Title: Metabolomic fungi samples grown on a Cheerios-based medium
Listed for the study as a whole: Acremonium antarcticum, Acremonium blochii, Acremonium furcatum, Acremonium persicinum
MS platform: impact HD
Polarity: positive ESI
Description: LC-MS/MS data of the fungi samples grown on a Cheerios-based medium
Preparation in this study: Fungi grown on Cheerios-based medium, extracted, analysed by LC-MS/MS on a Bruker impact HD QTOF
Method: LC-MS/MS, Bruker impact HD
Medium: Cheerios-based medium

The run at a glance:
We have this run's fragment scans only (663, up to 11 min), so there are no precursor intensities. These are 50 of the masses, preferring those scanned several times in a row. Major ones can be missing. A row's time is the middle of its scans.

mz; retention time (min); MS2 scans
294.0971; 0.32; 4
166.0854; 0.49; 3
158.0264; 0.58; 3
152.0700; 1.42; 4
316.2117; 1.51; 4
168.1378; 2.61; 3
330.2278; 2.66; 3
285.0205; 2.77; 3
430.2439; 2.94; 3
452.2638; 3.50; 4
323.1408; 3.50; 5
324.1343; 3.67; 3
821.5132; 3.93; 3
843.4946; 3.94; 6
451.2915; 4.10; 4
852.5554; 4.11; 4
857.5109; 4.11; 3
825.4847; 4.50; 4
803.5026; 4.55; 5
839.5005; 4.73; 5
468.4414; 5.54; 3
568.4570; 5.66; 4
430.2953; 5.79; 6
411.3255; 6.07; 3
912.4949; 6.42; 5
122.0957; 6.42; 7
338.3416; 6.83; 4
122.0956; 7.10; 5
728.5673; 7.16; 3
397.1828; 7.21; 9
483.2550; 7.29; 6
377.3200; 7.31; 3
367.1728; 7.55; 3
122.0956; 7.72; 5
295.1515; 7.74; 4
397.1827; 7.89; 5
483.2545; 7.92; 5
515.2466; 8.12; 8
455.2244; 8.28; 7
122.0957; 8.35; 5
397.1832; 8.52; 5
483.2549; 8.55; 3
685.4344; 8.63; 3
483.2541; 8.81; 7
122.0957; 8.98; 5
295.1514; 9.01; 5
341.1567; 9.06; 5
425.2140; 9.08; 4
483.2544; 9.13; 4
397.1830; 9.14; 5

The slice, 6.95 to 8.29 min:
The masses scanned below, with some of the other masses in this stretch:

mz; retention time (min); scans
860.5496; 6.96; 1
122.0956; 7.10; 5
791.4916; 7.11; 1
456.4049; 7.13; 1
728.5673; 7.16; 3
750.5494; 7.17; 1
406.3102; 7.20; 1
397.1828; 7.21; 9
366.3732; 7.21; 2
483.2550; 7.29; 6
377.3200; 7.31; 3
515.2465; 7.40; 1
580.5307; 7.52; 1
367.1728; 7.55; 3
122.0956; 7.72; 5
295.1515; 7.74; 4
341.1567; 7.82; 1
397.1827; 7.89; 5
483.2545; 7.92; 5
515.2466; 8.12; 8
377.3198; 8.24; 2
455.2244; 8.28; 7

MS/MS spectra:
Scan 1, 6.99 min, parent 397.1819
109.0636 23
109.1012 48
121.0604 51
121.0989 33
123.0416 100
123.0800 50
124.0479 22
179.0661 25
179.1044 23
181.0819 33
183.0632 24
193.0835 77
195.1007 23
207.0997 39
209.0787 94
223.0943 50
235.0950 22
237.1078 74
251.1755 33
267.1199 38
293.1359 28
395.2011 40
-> By mass alone: 109.1012 C8H13+.

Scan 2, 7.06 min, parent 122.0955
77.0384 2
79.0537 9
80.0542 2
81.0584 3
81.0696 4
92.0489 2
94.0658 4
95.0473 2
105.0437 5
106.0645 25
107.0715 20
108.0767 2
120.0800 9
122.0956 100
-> Likely formula C8H11N ([M+H]+, ion C8H12N+).

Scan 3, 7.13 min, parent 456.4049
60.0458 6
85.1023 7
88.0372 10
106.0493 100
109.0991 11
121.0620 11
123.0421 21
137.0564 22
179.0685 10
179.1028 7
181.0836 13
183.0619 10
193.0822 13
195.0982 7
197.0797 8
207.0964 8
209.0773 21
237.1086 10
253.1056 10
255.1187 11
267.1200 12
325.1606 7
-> Ion formula C27H54NO4+; adduct and structure open. Some main peaks are unassigned, so the spectrum may be mixed.

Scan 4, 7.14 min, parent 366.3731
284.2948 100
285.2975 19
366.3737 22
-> Likely N-cyclohexyloctadecanamide, CCCCCCCCCCCCCCCCCC(=O)NC1CCCCC1 or a close isomer (C24H47NO, [M+H]+).
Peak assignments: m/z 366.3737 C24H48NO+ (precursor); m/z 284.2948 C18H38NO+ (loss of C6H10)

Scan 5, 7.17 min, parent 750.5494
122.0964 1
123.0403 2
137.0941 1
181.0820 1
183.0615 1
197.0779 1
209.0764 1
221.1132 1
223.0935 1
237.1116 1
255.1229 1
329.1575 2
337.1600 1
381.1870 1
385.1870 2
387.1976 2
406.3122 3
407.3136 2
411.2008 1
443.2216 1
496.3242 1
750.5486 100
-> Ion formula C41H77NNaO9+; adduct and structure open. This ion alone may not settle the call.
Peak assignments: m/z 750.5486 C41H77NNaO9+ (precursor); m/z 443.2216 C20H36NaO9+; m/z 411.2008 C21H31O8+; m/z 387.1976 C17H32NaO8+; m/z 381.1870 C18H30NaO7+; m/z 337.1600 C16H26NaO6+; m/z 255.1229 C13H19O5+; m/z 237.1116 C13H17O4+; m/z 223.0935 C10H16NaO4+; m/z 221.1132 C11H18NaO3+; m/z 197.0779 C8H14NaO4+; m/z 183.0615 C7H12NaO4+; m/z 181.0820 C8H14NaO3+; m/z 137.0941 C7H14NaO+; m/z 122.0964 C8H12N+

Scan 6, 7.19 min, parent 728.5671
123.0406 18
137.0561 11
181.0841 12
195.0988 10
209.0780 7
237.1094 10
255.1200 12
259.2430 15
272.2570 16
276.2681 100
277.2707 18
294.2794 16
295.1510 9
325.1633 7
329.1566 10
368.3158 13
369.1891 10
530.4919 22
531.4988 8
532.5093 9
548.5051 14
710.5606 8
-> Likely formula C41H77NO9 ([M+H]+, ion C41H78NO9+). Likely class: Sphingolipids.
Peak assignments: m/z 532.5093 C35H66NO2+ (loss of C6H12O7); m/z 530.4919 C35H64NO2+ (loss of C6H14O7); m/z 369.1891 C19H29O7+; m/z 368.3158 C22H42NO3+; m/z 329.1566 C16H25O7+; m/z 325.1633 C17H25O6+; m/z 294.2794 C19H36NO+; m/z 276.2681 C19H34N+; m/z 272.2570 C16H34NO2+

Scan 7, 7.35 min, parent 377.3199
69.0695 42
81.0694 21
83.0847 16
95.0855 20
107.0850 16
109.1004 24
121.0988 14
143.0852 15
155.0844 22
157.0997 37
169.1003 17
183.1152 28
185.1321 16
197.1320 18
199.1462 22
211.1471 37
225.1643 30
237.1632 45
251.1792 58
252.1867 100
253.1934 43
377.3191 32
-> Tentative composition C28H41+.
Ranked candidates: CC(C)C(C)C=CC(C)C1CC=C2C3=C(CCC21C)C1(C)CCC(O)CC1=CC3 as [M+H-H2O]+: 0.08; CC(C)C(C)C=CC(C)C1CCC2C3=CC=C4C=CCCC4(C)C3=CCC21C as [M+H]+: 0.07; other: 0.85
Peak assignments: m/z 377.3191 C28H41+ (precursor); m/z 253.1934 C19H25+ (loss of C9H16); m/z 252.1867 C19H24+•; m/z 251.1792 C19H23+ (loss of C9H18); m/z 237.1632 C18H21+ (loss of C10H20); m/z 211.1471 C16H19+ (loss of C12H22); m/z 197.1320 C15H17+ (loss of C13H24); m/z 185.1321 C14H17+ (loss of C14H24); m/z 183.1152 C14H15+ (loss of C14H26); m/z 169.1003 C13H13+; m/z 157.0997 C12H13+; m/z 155.0844 C12H11+; m/z 143.0852 C11H11+; m/z 109.1004 C8H13+; m/z 107.0850 C8H11+; m/z 95.0855 C7H11+; m/z 83.0847 C6H11+; m/z 81.0694 C6H9+; m/z 69.0695 C5H9+

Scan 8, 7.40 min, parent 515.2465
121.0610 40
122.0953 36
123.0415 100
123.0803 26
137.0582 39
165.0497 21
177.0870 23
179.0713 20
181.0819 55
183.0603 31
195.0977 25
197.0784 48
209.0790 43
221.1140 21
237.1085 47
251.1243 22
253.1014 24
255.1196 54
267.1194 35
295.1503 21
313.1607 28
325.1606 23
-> Tentative composition C23H40NaO11+. A better scan would help confirm this.
Peak assignments: m/z 325.1606 C15H26NaO6+ (loss of C8H14O5); m/z 313.1607 C14H26NaO6+; m/z 295.1503 C14H24NaO5+; m/z 267.1194 C12H20NaO5+; m/z 255.1196 C11H20NaO5+; m/z 253.1014 C20H13+; m/z 251.1243 C12H20NaO4+; m/z 237.1085 C11H18NaO4+; m/z 221.1140 C11H18NaO3+; m/z 209.0790 C11H13O4+; m/z 197.0784 C8H14NaO4+; m/z 195.0977 C9H16NaO3+; m/z 181.0819 C8H14NaO3+; m/z 177.0870 C9H14NaO2+; m/z 121.0610 C6H10NaO+

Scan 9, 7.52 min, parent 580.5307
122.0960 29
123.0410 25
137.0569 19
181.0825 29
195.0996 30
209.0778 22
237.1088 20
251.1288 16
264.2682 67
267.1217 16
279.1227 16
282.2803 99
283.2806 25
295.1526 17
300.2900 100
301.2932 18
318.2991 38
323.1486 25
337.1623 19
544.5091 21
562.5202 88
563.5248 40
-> Likely formula C36H69NO4 ([M+H]+, ion C36H70NO4+).

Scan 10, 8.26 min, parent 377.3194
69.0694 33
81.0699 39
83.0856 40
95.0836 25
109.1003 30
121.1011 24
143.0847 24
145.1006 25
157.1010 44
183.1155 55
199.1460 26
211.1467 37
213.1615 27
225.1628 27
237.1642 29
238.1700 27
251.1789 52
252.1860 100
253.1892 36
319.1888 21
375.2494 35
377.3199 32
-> Tentative composition C28H41+.
Ranked candidates: CC(C)C(C)C=CC(C)C1CC=C2C3=C(CCC21C)C1(C)CCC(O)CC1=CC3 as [M+H-H2O]+: 0.08; CC(C)C(C)C=CC(C)C1CCC2C3=CC=C4C=CCCC4(C)C3=CCC21C as [M+H]+: 0.07; other: 0.85
Peak assignments: m/z 377.3199 C28H41+ (precursor); m/z 252.1860 C19H24+•; m/z 251.1789 C19H23+ (loss of C9H18); m/z 238.1700 C18H22+•; m/z 225.1628 C17H21+ (loss of C11H20); m/z 211.1467 C16H19+ (loss of C12H22); m/z 183.1155 C14H15+ (loss of C14H26); m/z 157.1010 C12H13+; m/z 145.1006 C11H13+; m/z 143.0847 C11H11+; m/z 121.1011 C9H13+; m/z 109.1003 C8H13+; m/z 83.0856 C6H11+; m/z 81.0699 C6H9+; m/z 69.0694 C5H9+

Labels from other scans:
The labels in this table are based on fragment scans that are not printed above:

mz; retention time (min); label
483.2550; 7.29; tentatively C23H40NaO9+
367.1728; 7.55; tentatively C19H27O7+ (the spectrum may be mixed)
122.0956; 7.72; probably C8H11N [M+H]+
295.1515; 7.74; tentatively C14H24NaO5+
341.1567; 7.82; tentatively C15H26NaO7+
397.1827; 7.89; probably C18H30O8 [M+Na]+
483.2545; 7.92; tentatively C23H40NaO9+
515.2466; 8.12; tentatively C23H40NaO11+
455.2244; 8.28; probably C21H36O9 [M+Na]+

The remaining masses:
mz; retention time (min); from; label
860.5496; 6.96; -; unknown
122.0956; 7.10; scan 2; probably C8H11N [M+H]+
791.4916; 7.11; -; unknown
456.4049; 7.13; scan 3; probably C27H54NO4+ (the spectrum may be mixed)
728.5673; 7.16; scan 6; probably C41H77NO9 [M+H]+
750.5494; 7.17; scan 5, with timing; probably [M+Na]+ of the molecule that gives 728.5673 (C41H77NO9)
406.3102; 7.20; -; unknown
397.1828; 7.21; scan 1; unknown
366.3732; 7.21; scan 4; likely N-cyclohexyloctadecanamide or an isomer, C24H47NO [M+H]+, usually a lab contaminant
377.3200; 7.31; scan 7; tentatively C28H41+
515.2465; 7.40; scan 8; tentatively C23H40NaO11+
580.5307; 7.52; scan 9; probably C36H69NO4 [M+H]+
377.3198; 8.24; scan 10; tentatively C28H41+

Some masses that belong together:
- At 7.16 min, 2 masses probably come from one molecule, C41H77NO9: 728.5673 [M+H]+ and 750.5494 [M+Na]+.